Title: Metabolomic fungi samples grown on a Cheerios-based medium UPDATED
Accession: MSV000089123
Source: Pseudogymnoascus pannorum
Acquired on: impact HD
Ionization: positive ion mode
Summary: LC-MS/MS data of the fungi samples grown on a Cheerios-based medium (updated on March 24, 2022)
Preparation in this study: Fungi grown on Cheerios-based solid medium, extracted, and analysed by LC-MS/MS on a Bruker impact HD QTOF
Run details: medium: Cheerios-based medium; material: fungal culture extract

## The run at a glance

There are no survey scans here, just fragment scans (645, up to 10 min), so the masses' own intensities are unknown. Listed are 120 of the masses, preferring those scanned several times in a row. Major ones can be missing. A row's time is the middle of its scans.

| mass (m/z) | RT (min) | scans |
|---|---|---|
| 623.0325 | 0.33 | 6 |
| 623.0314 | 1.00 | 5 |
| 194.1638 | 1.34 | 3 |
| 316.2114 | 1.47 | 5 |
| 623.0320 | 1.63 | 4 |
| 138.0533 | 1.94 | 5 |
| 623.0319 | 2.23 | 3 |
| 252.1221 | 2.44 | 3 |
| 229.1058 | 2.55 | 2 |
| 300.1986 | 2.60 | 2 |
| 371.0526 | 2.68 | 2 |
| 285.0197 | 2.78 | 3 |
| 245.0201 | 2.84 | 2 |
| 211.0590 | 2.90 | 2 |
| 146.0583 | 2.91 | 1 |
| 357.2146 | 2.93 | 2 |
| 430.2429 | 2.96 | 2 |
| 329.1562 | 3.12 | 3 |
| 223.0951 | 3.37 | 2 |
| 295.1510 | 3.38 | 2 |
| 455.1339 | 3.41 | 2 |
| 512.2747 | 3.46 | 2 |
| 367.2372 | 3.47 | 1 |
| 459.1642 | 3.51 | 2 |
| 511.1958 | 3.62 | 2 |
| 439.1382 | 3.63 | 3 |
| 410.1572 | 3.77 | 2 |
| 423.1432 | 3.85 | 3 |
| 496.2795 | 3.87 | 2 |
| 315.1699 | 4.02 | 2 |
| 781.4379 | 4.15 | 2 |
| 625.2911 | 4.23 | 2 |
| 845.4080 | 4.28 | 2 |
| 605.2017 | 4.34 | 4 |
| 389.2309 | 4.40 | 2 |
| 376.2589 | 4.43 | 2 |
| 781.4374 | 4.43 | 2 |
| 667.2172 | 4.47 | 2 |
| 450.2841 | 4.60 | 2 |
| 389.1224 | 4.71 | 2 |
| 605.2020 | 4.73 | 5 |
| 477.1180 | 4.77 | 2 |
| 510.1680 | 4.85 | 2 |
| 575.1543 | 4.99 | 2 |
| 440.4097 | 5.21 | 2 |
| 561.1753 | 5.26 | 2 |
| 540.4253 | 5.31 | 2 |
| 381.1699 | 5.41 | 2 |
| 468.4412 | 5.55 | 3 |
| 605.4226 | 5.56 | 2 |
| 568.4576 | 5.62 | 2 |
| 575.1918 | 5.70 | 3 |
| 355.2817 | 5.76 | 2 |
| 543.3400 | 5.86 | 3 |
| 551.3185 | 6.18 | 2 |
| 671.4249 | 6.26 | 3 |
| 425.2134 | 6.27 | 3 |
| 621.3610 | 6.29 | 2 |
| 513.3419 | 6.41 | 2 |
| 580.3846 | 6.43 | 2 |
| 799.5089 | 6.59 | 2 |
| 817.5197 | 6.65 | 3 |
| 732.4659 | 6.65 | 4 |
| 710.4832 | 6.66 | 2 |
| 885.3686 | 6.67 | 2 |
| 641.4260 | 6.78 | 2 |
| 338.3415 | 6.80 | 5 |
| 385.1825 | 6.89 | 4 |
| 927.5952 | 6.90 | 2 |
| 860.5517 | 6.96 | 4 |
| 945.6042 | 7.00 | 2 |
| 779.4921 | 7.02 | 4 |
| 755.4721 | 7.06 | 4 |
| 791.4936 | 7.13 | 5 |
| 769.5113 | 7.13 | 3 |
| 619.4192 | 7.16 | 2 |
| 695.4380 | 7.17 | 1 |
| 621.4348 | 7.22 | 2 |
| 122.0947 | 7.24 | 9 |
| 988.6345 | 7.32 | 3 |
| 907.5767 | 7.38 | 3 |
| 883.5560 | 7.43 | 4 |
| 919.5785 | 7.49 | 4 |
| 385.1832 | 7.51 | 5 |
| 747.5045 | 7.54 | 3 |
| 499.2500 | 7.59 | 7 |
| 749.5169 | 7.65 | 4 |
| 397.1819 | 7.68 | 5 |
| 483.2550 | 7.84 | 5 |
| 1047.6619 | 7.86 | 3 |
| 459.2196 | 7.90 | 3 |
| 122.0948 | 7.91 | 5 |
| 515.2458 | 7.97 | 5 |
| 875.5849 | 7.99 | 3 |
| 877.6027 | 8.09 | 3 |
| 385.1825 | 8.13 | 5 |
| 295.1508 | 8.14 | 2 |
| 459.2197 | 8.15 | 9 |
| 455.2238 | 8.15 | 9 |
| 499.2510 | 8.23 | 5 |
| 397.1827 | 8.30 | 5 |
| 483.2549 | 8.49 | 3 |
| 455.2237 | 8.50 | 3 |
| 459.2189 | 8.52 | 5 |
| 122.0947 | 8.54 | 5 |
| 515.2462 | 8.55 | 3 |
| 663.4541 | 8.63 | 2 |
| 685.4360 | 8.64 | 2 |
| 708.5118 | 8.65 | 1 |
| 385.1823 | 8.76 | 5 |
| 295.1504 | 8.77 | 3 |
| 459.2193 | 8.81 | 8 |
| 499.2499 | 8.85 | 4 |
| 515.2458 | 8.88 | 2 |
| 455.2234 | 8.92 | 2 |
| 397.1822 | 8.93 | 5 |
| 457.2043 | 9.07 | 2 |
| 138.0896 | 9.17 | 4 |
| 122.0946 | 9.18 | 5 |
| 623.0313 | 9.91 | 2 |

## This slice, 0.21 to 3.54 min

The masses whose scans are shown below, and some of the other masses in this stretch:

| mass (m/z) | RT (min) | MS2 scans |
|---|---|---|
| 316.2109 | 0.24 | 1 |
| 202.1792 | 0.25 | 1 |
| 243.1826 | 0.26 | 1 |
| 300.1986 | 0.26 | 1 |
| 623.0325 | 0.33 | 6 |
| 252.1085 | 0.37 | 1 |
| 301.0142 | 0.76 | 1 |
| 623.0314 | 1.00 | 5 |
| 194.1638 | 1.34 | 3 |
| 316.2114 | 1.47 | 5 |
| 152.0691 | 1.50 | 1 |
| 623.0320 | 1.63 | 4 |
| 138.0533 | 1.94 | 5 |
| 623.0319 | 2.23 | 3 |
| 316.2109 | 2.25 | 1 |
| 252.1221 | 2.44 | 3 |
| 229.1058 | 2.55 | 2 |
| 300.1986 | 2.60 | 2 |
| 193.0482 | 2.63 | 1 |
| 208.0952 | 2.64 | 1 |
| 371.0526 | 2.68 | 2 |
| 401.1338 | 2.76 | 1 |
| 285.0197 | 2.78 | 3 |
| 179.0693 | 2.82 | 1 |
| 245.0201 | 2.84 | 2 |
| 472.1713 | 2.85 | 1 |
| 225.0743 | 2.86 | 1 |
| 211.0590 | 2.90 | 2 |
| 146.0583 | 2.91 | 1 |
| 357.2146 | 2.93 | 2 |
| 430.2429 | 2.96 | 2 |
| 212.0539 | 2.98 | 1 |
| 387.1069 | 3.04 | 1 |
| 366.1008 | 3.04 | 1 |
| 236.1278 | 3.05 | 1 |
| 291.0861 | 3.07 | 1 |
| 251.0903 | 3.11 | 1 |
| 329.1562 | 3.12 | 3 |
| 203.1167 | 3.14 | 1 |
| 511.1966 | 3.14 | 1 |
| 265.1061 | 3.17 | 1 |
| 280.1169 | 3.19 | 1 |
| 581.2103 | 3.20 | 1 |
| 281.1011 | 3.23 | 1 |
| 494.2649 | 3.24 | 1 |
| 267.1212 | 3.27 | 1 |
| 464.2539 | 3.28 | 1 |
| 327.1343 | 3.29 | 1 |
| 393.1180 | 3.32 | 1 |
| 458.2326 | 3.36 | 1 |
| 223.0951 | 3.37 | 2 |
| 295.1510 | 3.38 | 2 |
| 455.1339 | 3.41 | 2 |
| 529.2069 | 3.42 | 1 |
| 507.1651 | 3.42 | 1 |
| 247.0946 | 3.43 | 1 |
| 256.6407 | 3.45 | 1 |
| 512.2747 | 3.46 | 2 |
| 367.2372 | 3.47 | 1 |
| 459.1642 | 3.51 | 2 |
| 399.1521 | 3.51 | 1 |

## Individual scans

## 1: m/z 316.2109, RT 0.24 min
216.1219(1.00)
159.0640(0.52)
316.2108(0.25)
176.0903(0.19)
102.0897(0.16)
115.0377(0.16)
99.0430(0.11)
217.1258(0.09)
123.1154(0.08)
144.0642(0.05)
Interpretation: [M+H]+ of C16H29NO5; a weak lead is COC(=O)CCC(=O)OCCN1C(C)(C)CC(O)CC1(C)C or something close to it. Confidence 0.52.
Peaks:
99.0430 C5H7O2+
102.0897 C5H12NO+
115.0377 C5H7O3+
123.1154 C9H15+
144.0642 C6H10NO3+
159.0640 C7H11O4+
176.0903 C7H14NO4+
216.1219 C10H18NO4+
316.2108 C16H30NO5+ precursor
Chance of each structure for C16H29NO5 [M+H]+:
COC(=O)CCC(=O)OCCN1C(C)(C)CC(O)CC1(C)C: 0.38
C=C(CC(=O)OC)OOCCN1C(C)(C)CC(O)CC1(C)C: 0.06
COC(=O)CCC(=O)OCCN1C(C)(C)CCC(O)C1(C)C: 0.03
other: 0.53

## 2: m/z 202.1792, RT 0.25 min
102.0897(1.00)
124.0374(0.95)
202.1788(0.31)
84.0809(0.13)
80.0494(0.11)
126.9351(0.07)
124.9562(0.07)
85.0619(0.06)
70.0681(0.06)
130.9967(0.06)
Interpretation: [M+H]+ of C11H23NO2; best candidate, uncertain: 4-Hydroxy-1-(2-hydroxyethyl)-2,2,6,6-tetramethylpiperidine, CC1(C)CC(O)CC(C)(C)N1CCO. Confidence 0.61.
Peaks:
80.0494 C5H6N+
84.0809 C5H10N+
102.0897 C5H12NO+
202.1788 C11H24NO2+ precursor
Chance of each structure for C11H23NO2 [M+H]+:
4-Hydroxy-1-(2-hydroxyethyl)-2,2,6,6-tetramethylpiperidine, CC1(C)CC(O)CC(C)(C)N1CCO: 0.61
other: 0.39

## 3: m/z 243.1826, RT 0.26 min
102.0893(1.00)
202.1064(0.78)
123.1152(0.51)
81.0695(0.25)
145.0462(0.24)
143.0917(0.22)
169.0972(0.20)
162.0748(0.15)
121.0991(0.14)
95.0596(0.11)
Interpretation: Fragments with one fitting formula: 123.1152 C9H15+, 95.0596 C5H7N2+, 81.0695 C6H9+.

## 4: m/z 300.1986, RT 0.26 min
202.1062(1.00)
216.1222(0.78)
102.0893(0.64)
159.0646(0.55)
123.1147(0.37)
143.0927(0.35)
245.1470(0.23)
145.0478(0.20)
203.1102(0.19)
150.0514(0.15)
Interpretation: No confident match or formula.

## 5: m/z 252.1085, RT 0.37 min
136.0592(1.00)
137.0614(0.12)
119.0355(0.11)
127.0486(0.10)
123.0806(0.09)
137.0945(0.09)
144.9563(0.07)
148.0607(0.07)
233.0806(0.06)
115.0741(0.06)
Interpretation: Ion formula C10H14N5O3+; adduct and structure open. This scan alone may not settle the call.

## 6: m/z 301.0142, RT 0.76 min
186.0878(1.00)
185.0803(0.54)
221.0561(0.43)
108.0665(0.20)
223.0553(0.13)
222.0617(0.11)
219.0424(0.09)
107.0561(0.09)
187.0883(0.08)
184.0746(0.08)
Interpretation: Precursor loses SO3 to 221.0561. Candidate ion formulas, none certain: C10H10ClN4O3S+ 0.12.

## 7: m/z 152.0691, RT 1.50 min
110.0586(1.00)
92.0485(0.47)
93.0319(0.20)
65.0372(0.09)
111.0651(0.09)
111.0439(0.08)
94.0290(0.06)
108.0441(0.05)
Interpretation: Likely formula C8H9NO2 ([M+H]+, ion C8H10NO2+). Confidence 0.96.
Peaks:
65.0372 C5H5+
92.0485 C6H6N+
93.0319 C6H5O+
94.0290 C5H4NO+
108.0441 C6H6NO+
110.0586 C6H8NO+
111.0439 C6H7O2+
Chance of each structure for C8H9NO2 [M+H]+:
Acetaminophen, CC(=O)Nc1ccc(O)cc1: 0.43
2-Acetamidophenol, CC(=O)Nc1ccccc1O: 0.18
other: 0.39

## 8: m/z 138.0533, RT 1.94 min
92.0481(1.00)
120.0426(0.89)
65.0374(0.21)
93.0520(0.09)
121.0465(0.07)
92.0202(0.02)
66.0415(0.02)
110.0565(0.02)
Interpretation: [M+H]+, C7H7NO2, Nc1ccccc1C(=O)O, 2-Aminobenzoic acid [level 2] The isomer 2-Pyridylacetic acid (O=C(O)Cc1ccccn1) fits about as well. (Benzene and substituted derivatives).
Peaks:
65.0374 C5H5+
92.0481 C6H6N+
120.0426 C7H6NO+

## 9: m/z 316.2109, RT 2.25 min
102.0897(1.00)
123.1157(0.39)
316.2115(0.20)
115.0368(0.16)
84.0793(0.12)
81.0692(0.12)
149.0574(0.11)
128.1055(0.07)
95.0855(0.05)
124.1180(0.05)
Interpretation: Likely formula C16H29NO5 ([M+H]+, ion C16H30NO5+). Confidence 0.90. Likely class: Fatty Acyls.
Peaks:
81.0692 C6H9+
84.0793 C5H10N+
95.0855 C7H11+
102.0897 C5H12NO+
115.0368 C5H7O3+
123.1157 C9H15+
128.1055 C7H14NO+
149.0574 C9H9O2+
316.2115 C16H30NO5+ precursor
Chance of each structure for C16H29NO5 [M+H]+:
COC(=O)CCC(=O)OCCN1C(C)(C)CC(O)CC1(C)C: 0.11
CC1(C)CC(OC(=O)CCCC(=O)O)CC(C)(C)N1CCO (in silico): 0.03
COC(=O)CCC(=O)OC1CC(C)(C)N(CCO)C(C)(C)C1 (in silico): 0.03
other: 0.83

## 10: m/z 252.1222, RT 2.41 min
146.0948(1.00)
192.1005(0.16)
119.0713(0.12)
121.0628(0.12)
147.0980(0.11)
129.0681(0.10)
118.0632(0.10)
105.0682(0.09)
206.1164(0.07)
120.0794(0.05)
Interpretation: Likely formula C13H17NO4 ([M+H]+, ion C13H18NO4+). Confidence 1.00. Likely class: Carboxylic acids and derivatives.
Peaks:
105.0682 C8H9+
118.0632 C8H8N+
119.0713 C8H9N+•
120.0794 C8H10N+
121.0628 C8H9O+
129.0681 C10H9+
146.0948 C10H12N+
192.1005 C11H14NO2+
206.1164 C12H16NO2+
Chance of each structure for C13H17NO4 [M+H]+:
1-methyl hydrogen 3-phenyl-2(s),2'(s)-iminodipropionate, COC(=O)C(Cc1ccccc1)NC(C)C(=O)O: 0.24
other: 0.76

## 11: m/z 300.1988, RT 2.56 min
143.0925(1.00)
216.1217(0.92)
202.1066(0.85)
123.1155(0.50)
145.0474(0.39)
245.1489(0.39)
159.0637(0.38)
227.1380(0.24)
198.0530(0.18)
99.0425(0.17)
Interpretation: Best ion formula, uncertain: C12H30NO7+. This spectrum alone may not be enough to confirm it. Confidence 0.61.
Peaks:
99.0425 C5H7O2+
123.1155 C9H15+
145.0474 C6H9O4+
159.0637 C7H11O4+
202.1066 C9H16NO4+
216.1217 C10H18NO4+

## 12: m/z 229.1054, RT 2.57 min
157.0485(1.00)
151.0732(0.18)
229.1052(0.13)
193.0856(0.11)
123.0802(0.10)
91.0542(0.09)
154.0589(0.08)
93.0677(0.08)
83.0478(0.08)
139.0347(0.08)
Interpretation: Likely formula C11H16O5 ([M+H]+, ion C11H17O5+). Confidence 0.95.
Peaks:
83.0478 C5H7O+
91.0542 C7H7+
123.0802 C8H11O+
151.0732 C9H11O2+
157.0485 C7H9O4+
193.0856 C11H13O3+
229.1052 C11H17O5+ precursor
Chance of each structure for C11H16O5 [M+H]+:
CCC(C)(O)c1oc(=O)cc(OC)c1CO (in silico): 0.15
other: 0.85

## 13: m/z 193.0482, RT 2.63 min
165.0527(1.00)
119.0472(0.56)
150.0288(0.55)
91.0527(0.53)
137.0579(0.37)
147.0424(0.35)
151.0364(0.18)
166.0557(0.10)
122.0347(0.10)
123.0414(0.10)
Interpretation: Likely formula C10H8O4 ([M+H]+, ion C10H9O4+). Confidence 0.73.
Peaks:
91.0527 C7H7+
119.0472 C8H7O+
122.0347 C7H6O2+•
137.0579 C8H9O2+
147.0424 C9H7O2+
150.0288 C8H6O3+•
165.0527 C9H9O3+
Chance of each structure for C10H8O4 [M+H]+:
7-hydroxy-7-methylisochromene-6,8-dione, CC1(O)C(=O)C=C2C=COC=C2C1=O: 0.05
1H-2-benzopyran-1-one, 6,8-dihydroxy-3-methyl-, Cc1cc2cc(O)cc(O)c2c(=O)o1: 0.05
other: 0.90

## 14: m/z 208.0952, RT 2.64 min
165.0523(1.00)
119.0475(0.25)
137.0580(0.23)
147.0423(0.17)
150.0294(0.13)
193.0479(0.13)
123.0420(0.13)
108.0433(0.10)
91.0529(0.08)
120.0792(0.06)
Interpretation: Ion formula C11H14NO3+; adduct and structure open. Confidence 0.99.
Peaks:
91.0529 C7H7+
108.0433 C6H6NO+
119.0475 C8H7O+
120.0792 C8H10N+
137.0580 C8H9O2+
147.0423 C9H7O2+
150.0294 C8H6O3+•
165.0523 C9H9O3+

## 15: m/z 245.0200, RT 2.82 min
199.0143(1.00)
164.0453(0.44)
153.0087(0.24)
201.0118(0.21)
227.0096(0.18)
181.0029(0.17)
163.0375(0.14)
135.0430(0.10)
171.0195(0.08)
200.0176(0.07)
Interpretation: Probably not a sample metabolite as such: calcium adduct ion, CaC7H11NO6+. Confidence 0.73.

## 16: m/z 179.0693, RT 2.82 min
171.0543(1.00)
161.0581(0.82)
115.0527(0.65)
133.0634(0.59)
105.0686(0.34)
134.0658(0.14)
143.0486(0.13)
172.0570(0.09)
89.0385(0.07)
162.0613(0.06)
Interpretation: Likely formula C10H10O3 ([M+H]+, ion C10H11O3+). Confidence 0.88.
Peaks:
89.0385 C7H5+
105.0686 C8H9+
115.0527 C9H7+
133.0634 C9H9O+
143.0486 C10H7O+
161.0581 C10H9O2+

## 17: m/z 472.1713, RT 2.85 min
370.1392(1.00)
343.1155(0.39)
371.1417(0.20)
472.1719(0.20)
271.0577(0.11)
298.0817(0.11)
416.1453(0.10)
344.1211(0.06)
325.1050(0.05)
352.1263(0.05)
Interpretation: Candidate ion formulas, none certain: C23H26N3O8+ 0.19; C20H30N3O8S+ 0.14.

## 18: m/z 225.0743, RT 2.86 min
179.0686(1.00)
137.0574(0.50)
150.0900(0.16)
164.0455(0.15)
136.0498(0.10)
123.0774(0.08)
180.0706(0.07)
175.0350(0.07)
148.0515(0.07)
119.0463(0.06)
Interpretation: Likely formula C11H12O5 ([M+H]+, ion C11H13O5+). Confidence 0.87.
Peaks:
136.0498 C8H8O2+•
137.0574 C8H9O2+
164.0455 C9H8O3+•
179.0686 C10H11O3+

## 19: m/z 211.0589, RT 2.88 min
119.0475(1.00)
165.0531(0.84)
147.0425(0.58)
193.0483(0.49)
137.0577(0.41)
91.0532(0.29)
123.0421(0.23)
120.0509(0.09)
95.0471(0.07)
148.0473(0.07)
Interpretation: Likely formula C10H10O5 ([M+H]+, ion C10H11O5+). Confidence 0.98. Likely class: Benzene and substituted derivatives.
Peaks:
91.0532 C7H7+
95.0471 C6H7O+
119.0475 C8H7O+
137.0577 C8H9O2+
147.0425 C9H7O2+
165.0531 C9H9O3+
193.0483 C10H9O4+

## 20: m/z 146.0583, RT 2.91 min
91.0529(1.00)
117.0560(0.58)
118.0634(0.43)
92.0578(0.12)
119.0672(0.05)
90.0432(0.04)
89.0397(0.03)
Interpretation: Ion formula C9H8NO+; adduct and structure open. Confidence 1.00. Likely class: Indoles and derivatives.
Peaks:
91.0529 C7H7+
117.0560 C8H7N+•
118.0634 C8H8N+

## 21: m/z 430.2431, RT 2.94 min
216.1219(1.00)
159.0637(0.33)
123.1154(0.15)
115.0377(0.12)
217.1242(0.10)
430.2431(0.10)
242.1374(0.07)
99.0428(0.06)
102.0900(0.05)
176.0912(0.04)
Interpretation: [M+H]+ of C21H35NO8, probably COC(=O)CCC(=O)OCCN1C(C)(C)CC(OC(=O)CCC(=O)OC)CC1(C)C. Confidence 0.78. Likely class: Carboxylic acids and derivatives.
Peaks:
99.0428 C5H7O2+
102.0900 C5H12NO+
115.0377 C5H7O3+ from *C(=O)CCC(=O)OC
123.1154 C9H15+
159.0637 C7H11O4+ from *CCOC(=O)CCC(=O)OC
216.1219 C10H18NO4+
242.1374 C12H20NO4+
430.2431 C21H36NO8+ precursor
Chance of each structure for C21H35NO8 [M+H]+:
COC(=O)CCC(=O)OCCN1C(C)(C)CC(OC(=O)CCC(=O)OC)CC1(C)C: 0.78
other: 0.22

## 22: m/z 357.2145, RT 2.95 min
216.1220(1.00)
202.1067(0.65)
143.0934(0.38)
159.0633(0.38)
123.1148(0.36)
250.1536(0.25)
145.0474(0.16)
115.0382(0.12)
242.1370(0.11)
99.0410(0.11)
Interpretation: Probably not a sample metabolite as such: magnesium adduct ion, MgC17H34N2O2Cl+. Confidence 0.51.

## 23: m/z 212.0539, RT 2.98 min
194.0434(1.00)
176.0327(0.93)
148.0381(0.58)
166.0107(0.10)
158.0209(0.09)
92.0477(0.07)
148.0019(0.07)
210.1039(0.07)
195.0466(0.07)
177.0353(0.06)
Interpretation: Likely formula C9H9NO5 ([M+H]+, ion C9H10NO5+). Confidence 0.93.
Peaks:
92.0477 C6H6N+
148.0381 C8H6NO2+
176.0327 C9H6NO3+
194.0434 C9H8NO4+

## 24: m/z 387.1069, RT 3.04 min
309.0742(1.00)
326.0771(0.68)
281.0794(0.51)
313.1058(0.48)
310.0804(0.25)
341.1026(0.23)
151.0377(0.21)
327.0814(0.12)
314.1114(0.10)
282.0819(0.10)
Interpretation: Likely formula C20H18O8 ([M+H]+, ion C20H19O8+). Confidence 0.96.
Peaks:
151.0377 C8H7O3+
281.0794 C17H13O4+
309.0742 C18H13O5+
313.1058 C18H17O5+
326.0771 C18H14O6+•

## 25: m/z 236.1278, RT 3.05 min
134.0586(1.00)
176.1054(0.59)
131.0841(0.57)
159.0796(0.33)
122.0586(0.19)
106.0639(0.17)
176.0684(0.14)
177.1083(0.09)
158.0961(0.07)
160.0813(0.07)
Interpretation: Likely formula C13H17NO3 ([M+H]+, ion C13H18NO3+). Confidence 0.94.
Peaks:
106.0639 C7H8N+
122.0586 C7H8NO+
131.0841 C10H11+
134.0586 C8H8NO+
158.0961 C11H12N+
159.0796 C11H11O+
176.0684 C10H10NO2+
176.1054 C11H14NO+

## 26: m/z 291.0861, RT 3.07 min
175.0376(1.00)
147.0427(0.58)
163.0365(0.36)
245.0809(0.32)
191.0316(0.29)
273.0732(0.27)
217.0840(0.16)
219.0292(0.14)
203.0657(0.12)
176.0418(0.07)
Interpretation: Likely formula C15H14O6 ([M+H]+, ion C15H15O6+). Confidence 0.82.
Peaks:
147.0427 C9H7O2+
163.0365 C9H7O3+
175.0376 C10H7O3+
191.0316 C10H7O4+
217.0840 C13H13O3+
273.0732 C15H13O5+

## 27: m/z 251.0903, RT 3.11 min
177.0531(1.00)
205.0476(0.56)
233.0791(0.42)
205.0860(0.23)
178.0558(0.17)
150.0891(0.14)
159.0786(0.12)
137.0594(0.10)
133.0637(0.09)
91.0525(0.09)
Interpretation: Likely formula C13H14O5 ([M+H]+, ion C13H15O5+). Confidence 0.97. Likely class: Coumarins and derivatives.
Peaks:
91.0525 C7H7+
133.0637 C9H9O+
137.0594 C8H9O2+
159.0786 C11H11O+
177.0531 C10H9O3+
205.0476 C11H9O4+
233.0791 C13H13O4+

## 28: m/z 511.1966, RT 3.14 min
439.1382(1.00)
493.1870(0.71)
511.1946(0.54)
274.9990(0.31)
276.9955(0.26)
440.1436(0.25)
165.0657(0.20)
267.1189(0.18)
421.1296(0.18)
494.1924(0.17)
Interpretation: Candidate ion formulas, none certain: C24H30F3N4O3S+ 0.20.

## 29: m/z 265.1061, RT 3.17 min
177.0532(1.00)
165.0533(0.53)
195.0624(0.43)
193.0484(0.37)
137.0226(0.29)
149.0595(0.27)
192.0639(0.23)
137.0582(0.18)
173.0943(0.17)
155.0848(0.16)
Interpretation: Likely formula C14H16O5 ([M+H]+, ion C14H17O5+). Confidence 0.82.
Peaks:
137.0226 C7H5O3+
137.0582 C8H9O2+
149.0595 C9H9O2+
155.0848 C12H11+
165.0533 C9H9O3+
173.0943 C12H13O+
177.0532 C10H9O3+
193.0484 C10H9O4+
195.0624 C10H11O4+

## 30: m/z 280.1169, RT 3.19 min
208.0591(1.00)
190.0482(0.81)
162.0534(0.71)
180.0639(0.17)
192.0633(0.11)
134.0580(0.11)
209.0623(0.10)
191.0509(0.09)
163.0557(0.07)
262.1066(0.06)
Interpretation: Ion formula C14H18NO5+; adduct and structure open. Confidence 1.00.
Peaks:
134.0580 C8H8NO+
162.0534 C9H8NO2+
180.0639 C9H10NO3+
190.0482 C10H8NO3+
192.0633 C10H10NO3+
208.0591 C10H10NO4+
262.1066 C14H16NO4+

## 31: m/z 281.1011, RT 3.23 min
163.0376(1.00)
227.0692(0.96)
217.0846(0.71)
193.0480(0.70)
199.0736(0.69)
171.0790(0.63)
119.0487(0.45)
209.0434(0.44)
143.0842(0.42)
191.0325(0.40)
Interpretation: Likely formula C14H16O6 ([M+H]+, ion C14H17O6+). Confidence 0.94.
Peaks:
119.0487 C8H7O+
143.0842 C11H11+
163.0376 C9H7O3+
171.0790 C12H11O+
191.0325 C10H7O4+
193.0480 C10H9O4+
199.0736 C13H11O2+
209.0434 C10H9O5+
217.0846 C13H13O3+
227.0692 C14H11O3+
Chance of each structure for C14H16O6 [M+H]+:
Gravolenic acid, CC(C)(O)C1Cc2c(O)c(O)cc(C=CC(=O)O)c2O1: 0.11
other: 0.89

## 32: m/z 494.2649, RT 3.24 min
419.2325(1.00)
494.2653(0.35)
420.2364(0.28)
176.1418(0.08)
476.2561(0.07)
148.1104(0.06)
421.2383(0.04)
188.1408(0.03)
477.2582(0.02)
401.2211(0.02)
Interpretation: [M+H]+ of C28H35N3O5; best candidate, uncertain: Paraherquamide, CN1C(=O)C23CC4C1(CN2CCC3(C)O)CC1(C(O)=Nc2c1ccc1c2OC=CC(C)(C)O1)C4(C)C.

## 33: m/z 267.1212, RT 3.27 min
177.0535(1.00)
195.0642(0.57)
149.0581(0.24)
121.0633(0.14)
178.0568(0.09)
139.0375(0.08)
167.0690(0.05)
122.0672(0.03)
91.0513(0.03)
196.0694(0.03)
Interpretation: Ion formula C14H19O5+; adduct and structure open. Confidence 0.99.
Peaks:
121.0633 C8H9O+
139.0375 C7H7O3+
149.0581 C9H9O2+
167.0690 C9H11O3+
177.0535 C10H9O3+
195.0642 C10H11O4+

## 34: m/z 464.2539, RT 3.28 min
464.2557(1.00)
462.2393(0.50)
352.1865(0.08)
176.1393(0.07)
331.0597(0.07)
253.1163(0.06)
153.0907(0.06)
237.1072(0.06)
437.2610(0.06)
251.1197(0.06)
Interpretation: Fragments with one fitting formula: 153.0907 C9H13O2+.

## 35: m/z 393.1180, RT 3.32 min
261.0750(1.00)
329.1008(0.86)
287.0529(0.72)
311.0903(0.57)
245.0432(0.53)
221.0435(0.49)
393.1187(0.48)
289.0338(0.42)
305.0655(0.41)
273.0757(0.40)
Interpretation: Best ion formula, uncertain: C19H21O9+. Confidence 0.88.
Peaks:
221.0435 C11H9O5+
245.0432 C13H9O5+
261.0750 C14H13O5+
287.0529 C15H11O6+
289.0338 C14H9O7+
311.0903 C18H15O5+
329.1008 C18H17O6+
393.1187 C19H21O9+ precursor

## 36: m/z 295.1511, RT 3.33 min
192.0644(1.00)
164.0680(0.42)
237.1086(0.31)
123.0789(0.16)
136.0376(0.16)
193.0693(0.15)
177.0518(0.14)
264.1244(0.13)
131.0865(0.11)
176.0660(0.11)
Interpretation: Ion formula C16H23O5+; adduct and structure open. This scan alone may not settle the call.

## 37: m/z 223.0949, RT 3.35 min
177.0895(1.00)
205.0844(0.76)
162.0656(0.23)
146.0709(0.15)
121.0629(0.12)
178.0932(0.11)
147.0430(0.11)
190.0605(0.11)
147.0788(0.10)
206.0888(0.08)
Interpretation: Likely formula C12H14O4 ([M+H]+, ion C12H15O4+). Confidence 0.99.
Peaks:
121.0629 C8H9O+
146.0709 C10H10O+•
147.0430 C9H7O2+
147.0788 C10H11O+
162.0656 C10H10O2+•
177.0895 C11H13O2+
190.0605 C11H10O3+•
205.0844 C12H13O3+
Chance of each structure for C12H14O4 [M+H]+:
dimecrotic acid, COc1ccc(C(C)=CC(=O)O)c(OC)c1: 0.34
3-ethyl-5,7-dimethoxy-3H-2-benzofuran-1-one, CCC1OC(=O)c2c(OC)cc(OC)cc21: 0.09
COc1cc2c(c(OC)c1)C(=O)OC(C)C2: 0.05
5,7-dimethoxy-3,3-dimethyl-2-benzofuran-1-one, COc1cc(OC)c2c(c1)C(C)(C)OC2=O: 0.03
other: 0.49

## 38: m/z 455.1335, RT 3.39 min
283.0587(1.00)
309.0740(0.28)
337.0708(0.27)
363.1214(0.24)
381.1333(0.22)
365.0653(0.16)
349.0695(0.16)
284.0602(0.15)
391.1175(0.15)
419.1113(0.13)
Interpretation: Best ion formula, uncertain: C24H23O9+. Confidence 0.55.
Peaks:
283.0587 C16H11O5+
309.0740 C18H13O5+
349.0695 C20H13O6+
363.1214 C22H19O5+
419.1113 C24H19O7+

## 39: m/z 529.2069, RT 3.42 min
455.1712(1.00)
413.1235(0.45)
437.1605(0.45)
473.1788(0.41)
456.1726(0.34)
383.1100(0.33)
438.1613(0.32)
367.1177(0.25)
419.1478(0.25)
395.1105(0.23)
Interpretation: Best ion formula, uncertain: C28H33O10+. This scan alone may not settle the call.

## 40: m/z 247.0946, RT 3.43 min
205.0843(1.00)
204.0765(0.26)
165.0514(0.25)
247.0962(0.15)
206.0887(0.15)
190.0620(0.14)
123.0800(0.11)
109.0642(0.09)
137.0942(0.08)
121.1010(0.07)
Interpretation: Precursor loses C2H2O to 205.0843. Candidate ion formulas, none certain: C14H15O4+ 0.83. Top candidate: [M+H]+ of C14H14O4. Under C14H15O4+: fragment formulas: 205.0843 C12H13O3+, 123.0800 C8H11O+, 109.0642 C7H9O+.

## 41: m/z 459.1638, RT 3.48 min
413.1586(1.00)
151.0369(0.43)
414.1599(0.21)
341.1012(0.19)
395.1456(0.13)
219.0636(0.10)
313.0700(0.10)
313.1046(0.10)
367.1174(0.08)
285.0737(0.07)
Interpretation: Best ion formula, uncertain: C24H27O9+. This ion alone may not settle the call. Confidence 0.59.
Peaks:
151.0369 C8H7O3+
219.0636 C12H11O4+
285.0737 C16H13O5+
313.0700 C17H13O6+
313.1046 C18H17O5+
341.1012 C19H17O6+
395.1456 C23H23O6+
413.1586 C23H25O7+

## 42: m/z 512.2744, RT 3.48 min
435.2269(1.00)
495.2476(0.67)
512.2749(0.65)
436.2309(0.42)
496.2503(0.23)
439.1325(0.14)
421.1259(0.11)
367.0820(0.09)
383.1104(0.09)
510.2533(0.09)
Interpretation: Precursor loses NH3 to 495.2476. Candidate ion formulas, none certain: C28H38N3O6+ 0.57. Under C28H38N3O6+: fragments: 495.2476 C28H35N2O6+, 435.2269 C26H31N2O4+.

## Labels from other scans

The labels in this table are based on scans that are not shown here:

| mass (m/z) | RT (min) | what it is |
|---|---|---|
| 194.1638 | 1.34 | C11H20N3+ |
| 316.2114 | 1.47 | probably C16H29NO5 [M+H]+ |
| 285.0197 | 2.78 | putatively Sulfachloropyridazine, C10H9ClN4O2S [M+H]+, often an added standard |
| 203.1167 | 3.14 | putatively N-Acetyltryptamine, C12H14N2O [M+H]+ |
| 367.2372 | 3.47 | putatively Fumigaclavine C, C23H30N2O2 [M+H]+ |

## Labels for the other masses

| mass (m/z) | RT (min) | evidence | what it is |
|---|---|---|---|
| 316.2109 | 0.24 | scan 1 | tentatively COC(=O)CCC(=O)OCCN1C(C)(C)CC(O)CC1(C)C or an isomer, C16H29NO5 [M+H]+, usually a lab contaminant |
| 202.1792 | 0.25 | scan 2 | tentatively 4-Hydroxy-1-(2-hydroxyethyl)-2,2,6,6-tetramethylpiperidine, C11H23NO2 [M+H]+, usually a lab contaminant |
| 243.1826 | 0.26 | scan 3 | unassigned |
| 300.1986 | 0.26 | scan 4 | unassigned |
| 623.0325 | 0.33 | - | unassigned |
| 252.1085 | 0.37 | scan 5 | probably C10H14N5O3+ |
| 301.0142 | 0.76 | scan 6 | unassigned |
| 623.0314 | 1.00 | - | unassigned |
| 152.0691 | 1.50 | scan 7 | probably C8H9NO2 [M+H]+ |
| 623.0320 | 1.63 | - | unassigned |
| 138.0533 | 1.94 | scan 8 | putatively 2-Aminobenzoic acid or an isomer, C7H7NO2 [M+H]+ |
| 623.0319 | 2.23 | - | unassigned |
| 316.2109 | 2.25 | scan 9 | probably C16H29NO5 [M+H]+ |
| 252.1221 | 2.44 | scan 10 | probably C13H17NO4 [M+H]+ |
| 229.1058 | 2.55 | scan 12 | probably C11H16O5 [M+H]+ |
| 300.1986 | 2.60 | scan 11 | tentatively C12H30NO7+ |
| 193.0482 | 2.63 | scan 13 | probably C10H8O4 [M+H]+ |
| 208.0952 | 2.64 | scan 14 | C11H14NO3+ |
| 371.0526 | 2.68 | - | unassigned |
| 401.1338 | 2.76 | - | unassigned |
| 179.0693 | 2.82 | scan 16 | probably C10H10O3 [M+H]+ |
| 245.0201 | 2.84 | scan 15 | probably a calcium adduct ion |
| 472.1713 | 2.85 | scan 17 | unassigned |
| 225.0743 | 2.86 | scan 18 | probably C11H12O5 [M+H]+ |
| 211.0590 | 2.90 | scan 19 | probably C10H10O5 [M+H]+ |
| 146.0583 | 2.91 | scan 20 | C9H8NO+ |
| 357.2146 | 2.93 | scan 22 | probably a magnesium adduct ion |
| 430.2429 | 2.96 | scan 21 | likely COC(=O)CCC(=O)OCCN1C(C)(C)CC(OC(=O)CCC(=O)OC)CC1(C)C, C21H35NO8 [M+H]+, usually a lab contaminant |
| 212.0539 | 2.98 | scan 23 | probably C9H9NO5 [M+H]+ |
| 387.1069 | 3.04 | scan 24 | probably C20H18O8 [M+H]+ |
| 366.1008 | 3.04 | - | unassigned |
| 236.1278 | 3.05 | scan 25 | probably C13H17NO3 [M+H]+ |
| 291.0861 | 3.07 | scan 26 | probably C15H14O6 [M+H]+ |
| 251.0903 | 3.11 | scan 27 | probably C13H14O5 [M+H]+ |
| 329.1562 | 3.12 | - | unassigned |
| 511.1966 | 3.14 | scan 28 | unassigned |
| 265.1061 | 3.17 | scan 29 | probably C14H16O5 [M+H]+ |
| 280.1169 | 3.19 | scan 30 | C14H18NO5+ |
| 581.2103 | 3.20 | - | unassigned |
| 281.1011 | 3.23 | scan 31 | probably C14H16O6 [M+H]+ |
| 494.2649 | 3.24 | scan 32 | tentatively Paraherquamide, C28H35N3O5 [M+H]+ |
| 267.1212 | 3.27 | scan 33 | C14H19O5+ |
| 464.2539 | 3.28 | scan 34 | unassigned |
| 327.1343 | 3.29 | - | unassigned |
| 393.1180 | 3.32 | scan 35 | tentatively C19H21O9+ |
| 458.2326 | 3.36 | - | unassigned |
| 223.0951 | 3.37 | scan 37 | probably C12H14O4 [M+H]+ |
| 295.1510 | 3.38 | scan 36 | probably C16H23O5+ |
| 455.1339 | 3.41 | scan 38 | tentatively C24H23O9+ |
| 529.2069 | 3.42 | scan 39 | tentatively C28H33O10+ |
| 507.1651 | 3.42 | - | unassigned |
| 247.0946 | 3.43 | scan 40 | unassigned |
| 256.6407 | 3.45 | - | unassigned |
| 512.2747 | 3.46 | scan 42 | unassigned |
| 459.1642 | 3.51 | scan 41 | tentatively C24H27O9+ |
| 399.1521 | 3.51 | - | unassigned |